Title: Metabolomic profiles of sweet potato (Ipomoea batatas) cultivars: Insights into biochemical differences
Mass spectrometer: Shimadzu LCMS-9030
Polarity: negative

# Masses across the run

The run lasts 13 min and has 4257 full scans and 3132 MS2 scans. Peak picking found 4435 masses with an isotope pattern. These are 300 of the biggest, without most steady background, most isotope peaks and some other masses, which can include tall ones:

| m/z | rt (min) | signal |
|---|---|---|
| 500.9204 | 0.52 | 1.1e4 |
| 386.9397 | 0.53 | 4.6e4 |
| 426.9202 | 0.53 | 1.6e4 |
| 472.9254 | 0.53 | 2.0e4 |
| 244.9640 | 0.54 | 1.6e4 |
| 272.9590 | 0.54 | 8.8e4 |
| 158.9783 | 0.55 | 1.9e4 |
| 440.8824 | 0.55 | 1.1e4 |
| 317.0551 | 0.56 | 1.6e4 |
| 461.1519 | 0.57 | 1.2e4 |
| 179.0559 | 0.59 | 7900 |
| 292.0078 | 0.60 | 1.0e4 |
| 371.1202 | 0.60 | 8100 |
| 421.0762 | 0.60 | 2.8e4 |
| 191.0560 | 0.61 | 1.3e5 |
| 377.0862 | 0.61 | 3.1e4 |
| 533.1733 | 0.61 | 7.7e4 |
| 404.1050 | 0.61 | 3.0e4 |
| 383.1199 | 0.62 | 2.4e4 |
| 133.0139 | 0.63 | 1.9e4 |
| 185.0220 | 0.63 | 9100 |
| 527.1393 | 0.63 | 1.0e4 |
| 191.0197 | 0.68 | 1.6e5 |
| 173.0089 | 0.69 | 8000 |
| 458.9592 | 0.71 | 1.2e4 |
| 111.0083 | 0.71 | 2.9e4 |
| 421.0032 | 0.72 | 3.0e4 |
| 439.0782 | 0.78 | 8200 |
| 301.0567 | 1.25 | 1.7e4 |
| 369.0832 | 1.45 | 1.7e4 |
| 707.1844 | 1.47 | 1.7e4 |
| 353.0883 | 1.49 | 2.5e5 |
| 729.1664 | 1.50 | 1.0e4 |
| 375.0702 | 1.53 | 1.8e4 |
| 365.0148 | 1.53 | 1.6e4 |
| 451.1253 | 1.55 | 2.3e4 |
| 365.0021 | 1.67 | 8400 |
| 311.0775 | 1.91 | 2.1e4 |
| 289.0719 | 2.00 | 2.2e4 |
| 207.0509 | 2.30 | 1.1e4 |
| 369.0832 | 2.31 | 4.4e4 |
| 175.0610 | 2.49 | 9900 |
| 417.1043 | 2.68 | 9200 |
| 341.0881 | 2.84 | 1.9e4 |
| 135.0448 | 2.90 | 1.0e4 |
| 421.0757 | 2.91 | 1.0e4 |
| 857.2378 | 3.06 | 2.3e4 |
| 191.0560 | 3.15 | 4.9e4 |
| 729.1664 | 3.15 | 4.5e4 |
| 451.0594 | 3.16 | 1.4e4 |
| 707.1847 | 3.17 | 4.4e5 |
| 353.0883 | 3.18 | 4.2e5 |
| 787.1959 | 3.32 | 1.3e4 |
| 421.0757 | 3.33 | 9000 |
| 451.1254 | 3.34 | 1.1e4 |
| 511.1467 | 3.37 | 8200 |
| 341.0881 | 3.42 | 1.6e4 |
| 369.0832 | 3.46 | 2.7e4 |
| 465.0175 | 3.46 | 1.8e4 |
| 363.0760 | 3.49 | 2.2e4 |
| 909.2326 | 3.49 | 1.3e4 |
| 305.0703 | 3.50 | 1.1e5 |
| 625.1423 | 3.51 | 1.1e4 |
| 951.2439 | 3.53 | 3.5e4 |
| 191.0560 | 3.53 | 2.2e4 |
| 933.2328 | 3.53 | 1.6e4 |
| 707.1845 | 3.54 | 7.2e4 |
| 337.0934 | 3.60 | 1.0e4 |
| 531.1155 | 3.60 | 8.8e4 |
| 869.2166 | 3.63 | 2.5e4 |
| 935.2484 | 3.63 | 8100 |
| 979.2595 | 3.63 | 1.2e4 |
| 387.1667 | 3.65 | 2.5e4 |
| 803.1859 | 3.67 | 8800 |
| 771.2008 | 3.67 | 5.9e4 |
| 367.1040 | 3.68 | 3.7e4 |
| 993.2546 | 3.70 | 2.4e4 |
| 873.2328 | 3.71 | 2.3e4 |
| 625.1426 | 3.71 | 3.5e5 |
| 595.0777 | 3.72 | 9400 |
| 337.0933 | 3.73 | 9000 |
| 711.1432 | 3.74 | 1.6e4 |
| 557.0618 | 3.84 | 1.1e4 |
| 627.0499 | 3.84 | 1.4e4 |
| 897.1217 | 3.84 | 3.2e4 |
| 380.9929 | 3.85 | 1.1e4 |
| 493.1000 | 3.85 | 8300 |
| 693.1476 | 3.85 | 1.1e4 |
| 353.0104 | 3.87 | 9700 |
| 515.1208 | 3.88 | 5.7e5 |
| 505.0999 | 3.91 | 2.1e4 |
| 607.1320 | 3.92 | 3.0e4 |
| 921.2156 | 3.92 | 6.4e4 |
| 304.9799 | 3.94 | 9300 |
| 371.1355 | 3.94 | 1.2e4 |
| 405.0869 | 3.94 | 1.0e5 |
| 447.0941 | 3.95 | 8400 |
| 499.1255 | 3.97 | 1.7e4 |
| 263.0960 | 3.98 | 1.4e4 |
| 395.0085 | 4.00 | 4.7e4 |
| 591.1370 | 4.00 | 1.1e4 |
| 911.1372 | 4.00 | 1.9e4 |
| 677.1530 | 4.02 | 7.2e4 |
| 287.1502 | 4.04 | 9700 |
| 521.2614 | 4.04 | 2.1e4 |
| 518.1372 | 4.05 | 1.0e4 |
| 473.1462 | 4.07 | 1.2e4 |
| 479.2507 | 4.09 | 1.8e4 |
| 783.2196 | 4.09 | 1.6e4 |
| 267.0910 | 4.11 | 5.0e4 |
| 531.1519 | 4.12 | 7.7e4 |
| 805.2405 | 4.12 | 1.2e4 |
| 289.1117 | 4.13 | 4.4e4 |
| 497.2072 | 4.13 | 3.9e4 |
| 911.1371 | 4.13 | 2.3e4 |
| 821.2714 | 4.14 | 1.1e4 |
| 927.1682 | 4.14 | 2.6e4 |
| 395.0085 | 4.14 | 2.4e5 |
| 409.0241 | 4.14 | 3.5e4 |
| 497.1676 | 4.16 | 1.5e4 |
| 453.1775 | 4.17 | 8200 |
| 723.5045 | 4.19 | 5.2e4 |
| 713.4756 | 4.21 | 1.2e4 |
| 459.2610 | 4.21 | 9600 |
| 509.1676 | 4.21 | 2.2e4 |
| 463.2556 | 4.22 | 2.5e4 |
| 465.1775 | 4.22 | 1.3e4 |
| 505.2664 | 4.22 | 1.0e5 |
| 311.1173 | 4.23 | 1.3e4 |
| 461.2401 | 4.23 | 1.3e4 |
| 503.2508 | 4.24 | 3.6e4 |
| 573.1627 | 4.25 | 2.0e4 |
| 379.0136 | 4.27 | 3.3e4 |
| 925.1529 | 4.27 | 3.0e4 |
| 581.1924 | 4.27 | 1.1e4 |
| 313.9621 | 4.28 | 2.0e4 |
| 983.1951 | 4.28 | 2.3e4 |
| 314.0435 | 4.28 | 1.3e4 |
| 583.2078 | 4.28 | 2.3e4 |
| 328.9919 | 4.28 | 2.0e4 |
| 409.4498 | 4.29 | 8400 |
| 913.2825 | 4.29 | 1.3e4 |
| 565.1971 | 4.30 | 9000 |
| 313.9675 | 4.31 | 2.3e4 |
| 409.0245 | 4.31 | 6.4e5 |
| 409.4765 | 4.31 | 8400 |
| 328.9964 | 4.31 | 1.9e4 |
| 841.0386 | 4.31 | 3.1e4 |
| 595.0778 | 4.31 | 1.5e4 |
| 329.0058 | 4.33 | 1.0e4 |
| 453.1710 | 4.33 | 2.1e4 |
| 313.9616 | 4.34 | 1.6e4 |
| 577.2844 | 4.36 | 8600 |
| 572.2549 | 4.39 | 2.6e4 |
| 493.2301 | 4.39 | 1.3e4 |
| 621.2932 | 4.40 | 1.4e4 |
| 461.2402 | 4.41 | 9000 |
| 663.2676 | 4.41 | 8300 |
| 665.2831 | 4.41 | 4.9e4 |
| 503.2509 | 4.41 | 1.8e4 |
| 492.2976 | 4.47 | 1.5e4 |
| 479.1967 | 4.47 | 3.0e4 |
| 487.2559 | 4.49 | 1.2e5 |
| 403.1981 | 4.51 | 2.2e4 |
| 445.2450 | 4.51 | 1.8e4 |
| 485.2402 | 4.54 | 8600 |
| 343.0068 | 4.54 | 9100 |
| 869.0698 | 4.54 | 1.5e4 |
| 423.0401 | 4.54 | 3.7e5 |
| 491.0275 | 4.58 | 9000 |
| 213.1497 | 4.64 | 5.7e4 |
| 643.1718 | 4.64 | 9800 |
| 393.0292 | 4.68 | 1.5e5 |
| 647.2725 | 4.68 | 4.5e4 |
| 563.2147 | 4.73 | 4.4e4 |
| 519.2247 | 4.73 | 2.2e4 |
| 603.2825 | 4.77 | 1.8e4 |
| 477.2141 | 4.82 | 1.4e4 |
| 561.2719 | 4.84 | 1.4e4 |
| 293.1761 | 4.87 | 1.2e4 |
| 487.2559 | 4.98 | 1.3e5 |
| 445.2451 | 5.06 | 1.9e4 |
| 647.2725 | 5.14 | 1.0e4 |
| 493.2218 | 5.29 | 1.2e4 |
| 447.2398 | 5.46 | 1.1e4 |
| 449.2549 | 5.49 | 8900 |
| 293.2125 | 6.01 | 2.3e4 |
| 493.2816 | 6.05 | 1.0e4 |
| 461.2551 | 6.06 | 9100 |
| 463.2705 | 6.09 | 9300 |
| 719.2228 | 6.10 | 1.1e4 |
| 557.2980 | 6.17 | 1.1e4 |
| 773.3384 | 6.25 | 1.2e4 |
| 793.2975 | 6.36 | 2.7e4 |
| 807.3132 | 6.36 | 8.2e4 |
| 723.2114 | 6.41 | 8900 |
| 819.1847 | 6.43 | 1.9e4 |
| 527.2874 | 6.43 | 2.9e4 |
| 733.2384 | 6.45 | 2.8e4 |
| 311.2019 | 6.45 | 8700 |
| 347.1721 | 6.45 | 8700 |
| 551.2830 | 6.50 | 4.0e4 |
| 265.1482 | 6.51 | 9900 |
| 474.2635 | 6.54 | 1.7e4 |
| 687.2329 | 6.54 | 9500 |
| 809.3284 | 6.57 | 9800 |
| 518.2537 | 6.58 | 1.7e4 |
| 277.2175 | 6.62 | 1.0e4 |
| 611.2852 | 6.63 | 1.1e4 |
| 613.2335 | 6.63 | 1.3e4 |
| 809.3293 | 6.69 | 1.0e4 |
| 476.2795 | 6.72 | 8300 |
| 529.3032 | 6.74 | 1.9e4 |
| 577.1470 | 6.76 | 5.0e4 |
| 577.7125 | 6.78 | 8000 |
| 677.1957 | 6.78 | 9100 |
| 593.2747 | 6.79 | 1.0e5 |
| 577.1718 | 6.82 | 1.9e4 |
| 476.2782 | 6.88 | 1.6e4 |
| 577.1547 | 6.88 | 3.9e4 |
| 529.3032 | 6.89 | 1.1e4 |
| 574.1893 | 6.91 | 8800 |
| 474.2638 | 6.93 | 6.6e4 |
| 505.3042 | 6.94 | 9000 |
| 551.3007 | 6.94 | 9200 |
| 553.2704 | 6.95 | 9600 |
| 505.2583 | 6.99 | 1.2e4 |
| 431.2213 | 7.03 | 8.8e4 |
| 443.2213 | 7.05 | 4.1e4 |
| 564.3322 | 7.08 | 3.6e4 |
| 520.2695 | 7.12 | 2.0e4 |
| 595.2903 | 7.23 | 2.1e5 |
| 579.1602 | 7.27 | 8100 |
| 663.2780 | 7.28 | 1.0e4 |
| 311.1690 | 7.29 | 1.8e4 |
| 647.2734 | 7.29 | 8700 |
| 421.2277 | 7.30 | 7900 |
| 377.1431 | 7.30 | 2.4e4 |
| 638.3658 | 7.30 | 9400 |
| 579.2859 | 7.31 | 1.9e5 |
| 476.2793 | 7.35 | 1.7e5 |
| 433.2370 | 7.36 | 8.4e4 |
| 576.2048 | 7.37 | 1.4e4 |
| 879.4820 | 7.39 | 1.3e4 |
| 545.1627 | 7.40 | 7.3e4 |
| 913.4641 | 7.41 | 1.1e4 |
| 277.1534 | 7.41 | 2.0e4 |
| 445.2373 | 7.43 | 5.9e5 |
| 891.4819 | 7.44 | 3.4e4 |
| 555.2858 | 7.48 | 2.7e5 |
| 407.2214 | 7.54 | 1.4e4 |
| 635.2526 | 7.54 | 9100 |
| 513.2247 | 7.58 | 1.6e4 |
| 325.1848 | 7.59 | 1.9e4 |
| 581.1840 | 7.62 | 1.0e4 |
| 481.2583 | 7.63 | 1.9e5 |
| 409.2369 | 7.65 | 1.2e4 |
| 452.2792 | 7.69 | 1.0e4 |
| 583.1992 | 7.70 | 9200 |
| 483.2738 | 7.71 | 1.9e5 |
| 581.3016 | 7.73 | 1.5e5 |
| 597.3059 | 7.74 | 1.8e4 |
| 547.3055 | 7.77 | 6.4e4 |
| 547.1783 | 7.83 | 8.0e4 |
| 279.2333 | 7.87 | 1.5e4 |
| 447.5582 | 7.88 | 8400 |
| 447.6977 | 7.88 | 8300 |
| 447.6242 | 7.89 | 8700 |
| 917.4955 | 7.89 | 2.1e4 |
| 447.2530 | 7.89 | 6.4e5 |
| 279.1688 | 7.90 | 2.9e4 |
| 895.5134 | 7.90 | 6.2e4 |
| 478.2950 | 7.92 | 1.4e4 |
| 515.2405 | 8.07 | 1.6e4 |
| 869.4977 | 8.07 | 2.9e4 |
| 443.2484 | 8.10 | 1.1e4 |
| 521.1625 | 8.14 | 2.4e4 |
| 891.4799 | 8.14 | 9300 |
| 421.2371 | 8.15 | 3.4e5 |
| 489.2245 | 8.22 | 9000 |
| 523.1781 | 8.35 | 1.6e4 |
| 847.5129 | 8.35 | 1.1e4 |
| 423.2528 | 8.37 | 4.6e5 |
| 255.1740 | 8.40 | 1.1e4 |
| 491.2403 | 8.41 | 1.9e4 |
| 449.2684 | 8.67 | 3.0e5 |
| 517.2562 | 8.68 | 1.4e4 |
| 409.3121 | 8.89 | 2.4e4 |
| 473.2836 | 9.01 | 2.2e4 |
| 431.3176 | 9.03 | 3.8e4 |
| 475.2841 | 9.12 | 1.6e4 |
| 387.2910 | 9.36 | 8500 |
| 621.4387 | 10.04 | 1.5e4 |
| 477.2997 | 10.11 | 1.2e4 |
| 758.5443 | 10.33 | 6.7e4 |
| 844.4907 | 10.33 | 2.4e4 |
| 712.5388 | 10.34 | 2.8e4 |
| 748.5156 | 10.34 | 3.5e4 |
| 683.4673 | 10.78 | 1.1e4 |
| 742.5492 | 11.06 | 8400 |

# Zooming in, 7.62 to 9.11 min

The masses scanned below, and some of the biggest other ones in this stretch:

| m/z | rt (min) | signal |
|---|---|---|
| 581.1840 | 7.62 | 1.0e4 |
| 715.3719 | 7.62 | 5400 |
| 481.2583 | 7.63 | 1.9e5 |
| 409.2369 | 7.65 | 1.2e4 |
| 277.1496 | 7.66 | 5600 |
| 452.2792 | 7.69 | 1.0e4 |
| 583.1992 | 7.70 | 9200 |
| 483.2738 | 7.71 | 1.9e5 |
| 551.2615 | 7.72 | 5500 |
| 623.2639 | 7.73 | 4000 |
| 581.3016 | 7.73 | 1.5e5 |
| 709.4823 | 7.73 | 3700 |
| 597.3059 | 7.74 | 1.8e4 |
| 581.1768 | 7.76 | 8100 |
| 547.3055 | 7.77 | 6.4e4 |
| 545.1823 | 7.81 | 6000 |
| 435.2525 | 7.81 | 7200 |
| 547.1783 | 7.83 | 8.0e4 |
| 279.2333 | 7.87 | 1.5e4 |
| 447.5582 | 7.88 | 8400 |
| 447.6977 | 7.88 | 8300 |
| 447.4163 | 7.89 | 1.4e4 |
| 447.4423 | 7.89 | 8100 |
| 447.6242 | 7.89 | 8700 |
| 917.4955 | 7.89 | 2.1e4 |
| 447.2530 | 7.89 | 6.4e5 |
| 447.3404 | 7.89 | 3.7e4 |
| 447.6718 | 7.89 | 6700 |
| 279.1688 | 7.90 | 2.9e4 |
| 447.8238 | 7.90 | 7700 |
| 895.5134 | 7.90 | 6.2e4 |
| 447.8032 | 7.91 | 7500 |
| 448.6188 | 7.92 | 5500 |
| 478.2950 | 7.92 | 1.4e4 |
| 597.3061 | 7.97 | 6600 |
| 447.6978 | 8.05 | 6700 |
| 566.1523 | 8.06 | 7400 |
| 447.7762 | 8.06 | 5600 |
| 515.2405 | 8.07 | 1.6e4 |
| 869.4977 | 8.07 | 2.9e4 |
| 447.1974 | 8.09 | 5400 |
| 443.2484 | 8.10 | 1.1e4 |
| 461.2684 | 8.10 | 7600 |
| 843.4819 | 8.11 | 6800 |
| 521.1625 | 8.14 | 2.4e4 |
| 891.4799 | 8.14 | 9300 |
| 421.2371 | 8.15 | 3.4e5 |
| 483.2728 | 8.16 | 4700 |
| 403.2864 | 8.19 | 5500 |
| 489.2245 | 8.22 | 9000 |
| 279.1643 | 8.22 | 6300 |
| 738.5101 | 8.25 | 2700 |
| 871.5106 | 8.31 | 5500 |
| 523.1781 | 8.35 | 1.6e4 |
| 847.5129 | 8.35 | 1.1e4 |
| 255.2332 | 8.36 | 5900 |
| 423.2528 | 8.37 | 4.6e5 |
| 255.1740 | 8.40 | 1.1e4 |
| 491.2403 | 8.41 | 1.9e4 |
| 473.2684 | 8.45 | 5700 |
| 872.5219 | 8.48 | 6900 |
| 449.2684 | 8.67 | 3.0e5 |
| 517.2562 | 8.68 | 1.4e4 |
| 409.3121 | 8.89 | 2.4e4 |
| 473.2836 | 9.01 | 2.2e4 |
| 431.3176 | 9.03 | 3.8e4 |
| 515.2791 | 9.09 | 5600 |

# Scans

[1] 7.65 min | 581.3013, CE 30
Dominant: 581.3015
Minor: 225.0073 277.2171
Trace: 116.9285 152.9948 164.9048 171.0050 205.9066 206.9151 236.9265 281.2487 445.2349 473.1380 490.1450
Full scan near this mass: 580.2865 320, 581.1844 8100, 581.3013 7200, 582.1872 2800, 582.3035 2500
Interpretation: Ion formula C27H49O11S-; adduct and structure open. A better scan would help confirm this. The spectrum may be mixed.

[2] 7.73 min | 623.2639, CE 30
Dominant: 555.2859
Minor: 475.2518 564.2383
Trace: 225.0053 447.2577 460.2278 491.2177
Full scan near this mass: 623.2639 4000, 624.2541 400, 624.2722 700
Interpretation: No confident match or formula.

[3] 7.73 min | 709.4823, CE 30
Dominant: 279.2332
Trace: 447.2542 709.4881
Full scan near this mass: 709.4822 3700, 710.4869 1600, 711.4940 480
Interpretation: [M-H]- of C40H71O8P; a weak lead is CCCCC=CCC=CCCCCCCCC(=O)OCC(COP(=O)(O)OCC)OC(=O)CCCCCCCC=CCC=CCCCCC or something close to it. Likely class: Glycerophospholipids.
Annotated peaks:
  279.2332: C18H31O2-
  709.4881: precursor

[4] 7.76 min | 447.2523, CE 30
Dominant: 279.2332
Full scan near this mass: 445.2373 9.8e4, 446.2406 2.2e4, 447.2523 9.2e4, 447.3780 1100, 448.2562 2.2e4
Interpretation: [M-H]- of C22H41O7P; a weak lead is CCCCCC=CCC=CCCCCCCCC(=O)OCC(O)COP(=O)(O)OC or something close to it. Likely class: Glycerophospholipids.
Annotated peaks:
  279.2332: C18H31O2-

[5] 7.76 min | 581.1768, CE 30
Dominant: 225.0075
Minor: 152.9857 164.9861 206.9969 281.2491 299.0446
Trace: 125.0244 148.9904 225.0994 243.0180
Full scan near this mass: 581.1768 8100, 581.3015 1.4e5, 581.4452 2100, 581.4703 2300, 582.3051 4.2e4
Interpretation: Formula candidates: C22H34N2O14P- 0.10. Low-mass fragments fit 125.0244 C6H5O3-. The spectrum may be mixed.

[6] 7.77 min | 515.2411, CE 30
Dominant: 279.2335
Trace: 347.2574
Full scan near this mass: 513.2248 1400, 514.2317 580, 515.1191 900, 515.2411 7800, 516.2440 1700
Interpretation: Ion formula probably C23H41NaO9P-. This ion alone may not settle the call.
Annotated peaks:
  279.2335: C18H31O2-

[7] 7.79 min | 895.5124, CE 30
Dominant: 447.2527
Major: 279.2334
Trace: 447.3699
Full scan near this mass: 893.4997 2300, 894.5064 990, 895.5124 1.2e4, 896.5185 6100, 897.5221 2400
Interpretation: Elutes with scan 4, and the two masses fit one molecule, C22H41O7P, as [M-H]- there and [2M-H]- here. So this ion is probably C44H81O14P2-.
Annotated peaks:
  279.2334: C18H31O2-

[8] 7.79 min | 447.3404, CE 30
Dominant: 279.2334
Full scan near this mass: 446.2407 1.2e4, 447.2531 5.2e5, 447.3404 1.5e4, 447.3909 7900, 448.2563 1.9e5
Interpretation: Formula candidates: C28H48O2P- 0.14. The spectrum may be mixed.

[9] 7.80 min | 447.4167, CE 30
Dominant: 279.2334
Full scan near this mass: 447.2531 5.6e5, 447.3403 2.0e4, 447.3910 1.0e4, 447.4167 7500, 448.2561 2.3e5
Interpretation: Likely multiply charged ion. This ion alone may not settle the call. The spectrum may be mixed.

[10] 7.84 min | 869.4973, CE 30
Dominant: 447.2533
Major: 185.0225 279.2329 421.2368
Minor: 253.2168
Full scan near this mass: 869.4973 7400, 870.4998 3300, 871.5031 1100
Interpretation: Ion formula probably C43H79ClO13P-. This ion alone may not settle the call.
Annotated peaks:
  253.2168: C16H29O2-
  279.2329: C18H31O2-

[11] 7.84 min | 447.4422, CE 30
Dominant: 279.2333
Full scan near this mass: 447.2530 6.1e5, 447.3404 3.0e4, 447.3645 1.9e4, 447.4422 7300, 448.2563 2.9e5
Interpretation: Likely multiply charged ion. This ion alone may not settle the call. The spectrum may be mixed.

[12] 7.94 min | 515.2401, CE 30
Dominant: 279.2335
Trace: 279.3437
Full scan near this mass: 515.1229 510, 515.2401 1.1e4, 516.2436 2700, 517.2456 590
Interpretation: Likely formula C22H41O7P ([M-H+HCOONa]-, ion C23H41NaO9P-). This ion alone may not settle the call.
Annotated peaks:
  279.2335: C18H31O2-

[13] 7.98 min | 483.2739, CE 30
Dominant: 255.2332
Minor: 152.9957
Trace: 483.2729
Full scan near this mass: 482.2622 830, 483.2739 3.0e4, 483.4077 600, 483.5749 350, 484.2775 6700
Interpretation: Tentatively the lipid LPG 16:0 (C22H45O9P, [M-H]-).
Annotated peaks:
  152.9957: C3H6O5P-
  255.2332: C16H31O2-
  483.2729: precursor

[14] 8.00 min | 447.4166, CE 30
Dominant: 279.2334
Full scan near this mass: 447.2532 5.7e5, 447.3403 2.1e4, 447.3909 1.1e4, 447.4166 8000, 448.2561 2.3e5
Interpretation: Likely multiply charged ion. This ion alone may not settle the call. The spectrum may be mixed.

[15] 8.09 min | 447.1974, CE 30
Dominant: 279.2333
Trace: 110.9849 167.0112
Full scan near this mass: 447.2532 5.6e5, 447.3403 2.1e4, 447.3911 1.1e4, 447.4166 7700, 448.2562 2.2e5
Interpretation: Formula candidates: C24H32O6P- 0.16. The spectrum may be mixed.

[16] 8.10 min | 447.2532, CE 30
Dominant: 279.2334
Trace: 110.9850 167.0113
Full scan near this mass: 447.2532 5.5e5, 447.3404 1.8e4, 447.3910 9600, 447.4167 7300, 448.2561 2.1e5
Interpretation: [M-H]- of C22H41O7P; a weak lead is CCCCCC=CCC=CCCCCCCCC(=O)OCC(O)COP(=O)(O)OC or something close to it. Likely class: Glycerophospholipids.
Annotated peaks:
  167.0113: C4H8O5P-
  279.2334: C18H31O2-

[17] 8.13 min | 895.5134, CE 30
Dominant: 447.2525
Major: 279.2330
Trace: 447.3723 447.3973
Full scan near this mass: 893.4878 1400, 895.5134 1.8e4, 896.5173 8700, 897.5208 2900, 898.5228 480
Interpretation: This mass peaks at the same time as that of scan 4, and the two masses fit one molecule, C22H41O7P, as [M-H]- there and [2M-H]- here. So this ion is probably C44H81O14P2-.
Annotated peaks:
  279.2330: C18H31O2-

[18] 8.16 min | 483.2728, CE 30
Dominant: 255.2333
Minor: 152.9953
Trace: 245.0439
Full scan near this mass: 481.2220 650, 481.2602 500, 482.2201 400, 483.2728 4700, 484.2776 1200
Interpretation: Likely the lipid LPG 16:0 (C22H45O9P, [M-H]-).
Annotated peaks:
  152.9953: C3H6O5P-
  255.2333: C16H31O2-

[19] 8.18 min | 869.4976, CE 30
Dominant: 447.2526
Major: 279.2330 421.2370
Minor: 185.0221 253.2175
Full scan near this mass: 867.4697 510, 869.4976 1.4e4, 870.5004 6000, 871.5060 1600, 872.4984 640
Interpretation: Ion formula probably C43H79ClO13P-. This ion alone may not settle the call.
Annotated peaks:
  253.2175: C16H29O2-
  279.2330: C18H31O2-

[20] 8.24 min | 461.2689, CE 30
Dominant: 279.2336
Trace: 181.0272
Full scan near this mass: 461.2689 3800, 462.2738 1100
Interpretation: Likely CCCCCC=CCC=CCCCCCCCC(=O)OCC(O)COP(=O)(O)OCC or a close isomer (C23H43O7P, [M-H]-). Likely class: Glycerophospholipids.
Annotated peaks:
  181.0272: C5H10O5P-
  279.2336: C18H31O2-

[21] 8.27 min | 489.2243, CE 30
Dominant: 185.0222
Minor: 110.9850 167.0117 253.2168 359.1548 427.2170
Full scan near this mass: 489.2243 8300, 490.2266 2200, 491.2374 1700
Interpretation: Likely formula C20H39O7P ([M-H+HCOONa]-, ion C21H39NaO9P-). This ion alone may not settle the call.
Annotated peaks:
  253.2168: C16H29O2-

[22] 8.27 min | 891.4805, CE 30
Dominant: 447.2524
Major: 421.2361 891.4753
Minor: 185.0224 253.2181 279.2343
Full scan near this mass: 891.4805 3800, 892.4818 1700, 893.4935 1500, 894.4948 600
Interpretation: Ion formula probably C44H77O14P2-. This ion alone may not settle the call.
Annotated peaks:
  185.0224: C4H10O6P-
  253.2181: C16H29O2-
  891.4753: precursor

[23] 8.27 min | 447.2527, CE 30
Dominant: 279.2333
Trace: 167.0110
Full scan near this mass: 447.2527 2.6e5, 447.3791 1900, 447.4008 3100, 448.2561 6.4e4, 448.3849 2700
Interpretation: [M-H]- of C22H41O7P; a weak lead is CCCCCC=CCC=CCCCCCCCC(=O)OCC(O)COP(=O)(O)OC or something close to it. Likely class: Glycerophospholipids.
Annotated peaks:
  167.0110: C4H8O5P-
  279.2333: C18H31O2-

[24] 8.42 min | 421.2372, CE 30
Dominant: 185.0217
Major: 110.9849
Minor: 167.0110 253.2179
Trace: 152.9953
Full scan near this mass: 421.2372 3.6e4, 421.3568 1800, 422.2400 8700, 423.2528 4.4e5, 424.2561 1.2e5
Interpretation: Likely formula C20H39O7P ([M-H]-, ion C20H38O7P-). Likely class: Glycerophospholipids.
Possible structures for C20H39O7P [M-H]- (probability):
  CCCCCCC=CCCCCCCCC(=O)OCC(O)COP(=O)(O)OC (in silico) 0.17
  something else 0.83
Annotated peaks:
  110.9849: CH4O4P-
  152.9953: C3H6O5P-
  167.0110: C4H8O5P-
  185.0217: C4H10O6P-
  253.2179: C16H29O2-

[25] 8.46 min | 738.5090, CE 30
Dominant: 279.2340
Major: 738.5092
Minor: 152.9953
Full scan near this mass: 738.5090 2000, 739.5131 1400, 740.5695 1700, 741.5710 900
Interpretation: Likely formula C41H74NO8P ([M-H]-, ion C41H73NO8P-). Likely class: Glycerophospholipids.
Annotated peaks:
  152.9953: C3H6O5P-
  279.2340: C18H31O2-
  738.5092: precursor

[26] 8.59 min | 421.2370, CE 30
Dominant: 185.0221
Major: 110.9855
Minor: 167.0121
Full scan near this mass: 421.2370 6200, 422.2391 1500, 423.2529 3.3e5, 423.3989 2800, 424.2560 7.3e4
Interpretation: Likely formula C20H39O7P ([M-H]-, ion C20H38O7P-). Likely class: Glycerophospholipids.
Possible structures for C20H39O7P [M-H]- (probability):
  CCCCCCC=CCCCCCCCC(=O)OCC(O)COP(=O)(O)OC (in silico) 0.16
  something else 0.84
Annotated peaks:
  110.9855: CH4O4P-
  167.0121: C4H8O5P-
  185.0221: C4H10O6P-

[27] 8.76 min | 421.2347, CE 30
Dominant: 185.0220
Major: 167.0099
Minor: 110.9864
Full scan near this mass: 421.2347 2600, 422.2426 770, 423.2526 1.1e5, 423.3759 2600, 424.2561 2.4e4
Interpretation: Likely formula C20H39O7P ([M-H]-, ion C20H38O7P-). Likely class: Glycerophospholipids.
Possible structures for C20H39O7P [M-H]- (probability):
  CCCCCCC=CCCCCCCCC(=O)OCC(O)COP(=O)(O)OC (in silico) 0.16
  something else 0.84
Annotated peaks:
  185.0220: C4H10O6P-

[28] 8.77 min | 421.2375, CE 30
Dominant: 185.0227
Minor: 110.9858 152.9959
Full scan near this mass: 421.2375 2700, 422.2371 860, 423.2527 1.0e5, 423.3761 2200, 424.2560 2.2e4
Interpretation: Likely formula C20H39O7P ([M-H]-, ion C20H38O7P-). Likely class: Glycerophospholipids. A better scan would help confirm this.
Possible structures for C20H39O7P [M-H]- (probability):
  CCCCCCC=CCCCCCCCC(=O)OCC(O)COP(=O)(O)OC (in silico) 0.12
  something else 0.88
Annotated peaks:
  110.9858: CH4O4P-
  152.9959: C3H6O5P-
  185.0227: C4H10O6P-

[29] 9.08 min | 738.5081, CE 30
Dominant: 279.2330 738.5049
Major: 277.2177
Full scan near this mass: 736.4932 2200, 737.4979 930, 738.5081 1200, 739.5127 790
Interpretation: Likely formula C41H74NO8P ([M-H]-, ion C41H73NO8P-). Likely class: Glycerophospholipids.
Annotated peaks:
  277.2177: C18H29O2-
  279.2330: C18H31O2-
  738.5049: precursor

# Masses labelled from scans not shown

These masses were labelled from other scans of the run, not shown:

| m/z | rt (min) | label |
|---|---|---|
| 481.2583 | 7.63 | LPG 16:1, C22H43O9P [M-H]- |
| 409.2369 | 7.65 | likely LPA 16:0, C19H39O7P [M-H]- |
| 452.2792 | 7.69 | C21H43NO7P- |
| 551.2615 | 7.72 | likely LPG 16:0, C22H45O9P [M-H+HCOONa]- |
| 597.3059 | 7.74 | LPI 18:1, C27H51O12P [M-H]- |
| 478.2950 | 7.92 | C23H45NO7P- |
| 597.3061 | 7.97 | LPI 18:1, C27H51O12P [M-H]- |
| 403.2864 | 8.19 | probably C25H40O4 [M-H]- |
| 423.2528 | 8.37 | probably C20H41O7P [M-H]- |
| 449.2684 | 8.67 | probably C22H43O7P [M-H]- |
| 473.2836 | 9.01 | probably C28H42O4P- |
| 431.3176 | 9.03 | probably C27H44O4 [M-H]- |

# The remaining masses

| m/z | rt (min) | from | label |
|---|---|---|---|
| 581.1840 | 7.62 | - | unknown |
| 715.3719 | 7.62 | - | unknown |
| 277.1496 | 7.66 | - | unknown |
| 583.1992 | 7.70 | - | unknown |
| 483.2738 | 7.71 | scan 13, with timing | probably [M-H]- of the molecule that gives 551.2615 (likely LPG 16:0) |
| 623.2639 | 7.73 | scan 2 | unknown |
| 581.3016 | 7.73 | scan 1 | probably C27H49O11S- (the spectrum may be mixed) |
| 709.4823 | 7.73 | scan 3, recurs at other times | tentatively CCCCC=CCC=CCCCCCCCC(=O)OCC(COP(=O)(O)OCC)OC(=O)CCCCCCCC=CCC=CCCCCC or an isomer, C40H71O8P [M-H]- (perhaps background, or a peak's tail) |
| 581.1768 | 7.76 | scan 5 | unknown |
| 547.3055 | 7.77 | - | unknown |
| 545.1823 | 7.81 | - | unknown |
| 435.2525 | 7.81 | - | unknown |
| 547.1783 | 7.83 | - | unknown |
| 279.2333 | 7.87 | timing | probably an in-source fragment of the molecule that gives 447.2530 (tentatively CCCCCC=CCC=CCCCCCCCC(=O)OCC(O)COP(=O)(O)OC or an isomer) |
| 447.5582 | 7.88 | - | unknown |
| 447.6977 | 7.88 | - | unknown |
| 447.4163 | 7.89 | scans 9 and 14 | probably a multiply charged ion |
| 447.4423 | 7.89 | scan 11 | probably a multiply charged ion |
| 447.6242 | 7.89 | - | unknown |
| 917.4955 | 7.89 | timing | probably [2M+Na-2H]- of the molecule that gives 447.2530 (tentatively CCCCCC=CCC=CCCCCCCCC(=O)OCC(O)COP(=O)(O)OC or an isomer) |
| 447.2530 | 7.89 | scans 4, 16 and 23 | tentatively CCCCCC=CCC=CCCCCCCCC(=O)OCC(O)COP(=O)(O)OC or an isomer, C22H41O7P [M-H]- |
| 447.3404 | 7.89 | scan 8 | unknown |
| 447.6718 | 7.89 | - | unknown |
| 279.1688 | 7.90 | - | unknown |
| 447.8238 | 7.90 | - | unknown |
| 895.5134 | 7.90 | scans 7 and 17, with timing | probably [2M-H]- of the molecule that gives 447.2530 (tentatively CCCCCC=CCC=CCCCCCCCC(=O)OCC(O)COP(=O)(O)OC or an isomer) |
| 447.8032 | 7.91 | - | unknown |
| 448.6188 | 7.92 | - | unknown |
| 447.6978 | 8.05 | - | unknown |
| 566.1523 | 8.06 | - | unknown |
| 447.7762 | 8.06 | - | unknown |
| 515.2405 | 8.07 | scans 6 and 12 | probably C22H41O7P [M-H+HCOONa]- |
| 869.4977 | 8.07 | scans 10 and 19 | tentatively C43H79ClO13P- |
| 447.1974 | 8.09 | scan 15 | unknown |
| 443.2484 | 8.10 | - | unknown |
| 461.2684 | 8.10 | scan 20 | likely CCCCCC=CCC=CCCCCCCCC(=O)OCC(O)COP(=O)(O)OCC or an isomer, C23H43O7P [M-H]- |
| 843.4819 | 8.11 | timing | probably [2M-H]- of the molecule that gives 421.2371 (C20H39O7P) |
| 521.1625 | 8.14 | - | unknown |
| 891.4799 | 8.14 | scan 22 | tentatively C44H77O14P2- |
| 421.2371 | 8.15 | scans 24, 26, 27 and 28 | probably C20H39O7P [M-H]- |
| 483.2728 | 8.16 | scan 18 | likely LPG 16:0, C22H45O9P [M-H]- |
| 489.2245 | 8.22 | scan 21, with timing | probably [M-H+HCOONa]- of the molecule that gives 421.2371 (C20H39O7P) |
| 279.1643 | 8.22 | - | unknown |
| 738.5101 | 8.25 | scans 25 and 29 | probably C41H74NO8P [M-H]- |
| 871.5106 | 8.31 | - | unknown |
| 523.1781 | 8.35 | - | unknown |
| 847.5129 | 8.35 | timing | probably [2M-H]- of the molecule that gives 423.2528 (C20H41O7P) |
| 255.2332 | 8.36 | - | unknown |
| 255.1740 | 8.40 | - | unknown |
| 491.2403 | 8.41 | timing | probably [M-H+HCOONa]- of the molecule that gives 423.2528 (C20H41O7P) |
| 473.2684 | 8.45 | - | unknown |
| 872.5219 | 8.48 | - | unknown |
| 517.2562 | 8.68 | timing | probably [M-H+HCOONa]- of the molecule that gives 449.2684 (C22H43O7P) |
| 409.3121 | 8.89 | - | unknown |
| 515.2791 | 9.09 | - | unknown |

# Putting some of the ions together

- At 7.72 min, 2 masses probably come from one molecule, likely LPG 16:0 (C22H45O9P): 551.2615 [M-H+HCOONa]- and 483.2738 [M-H]-.
- At 7.89 min, 4 masses probably come from one molecule, tentatively CCCCCC=CCC=CCCCCCCCC(=O)OCC(O)COP(=O)(O)OC or an isomer (C22H41O7P): 447.2530 [M-H]-, 895.5134 [2M-H]-, 917.4955 [2M+Na-2H]- and 279.2333 fragment.
- At 8.15 min, 3 masses probably come from one molecule, C20H39O7P: 421.2371 [M-H]-, 489.2245 [M-H+HCOONa]- and 843.4819 [2M-H]-.
- At 8.37 min, 3 masses probably come from one molecule, C20H41O7P: 423.2528 [M-H]-, 491.2403 [M-H+HCOONa]- and 847.5129 [2M-H]-.
- At 8.67 min, 2 masses probably come from one molecule, C22H43O7P: 449.2684 [M-H]- and 517.2562 [M-H+HCOONa]-.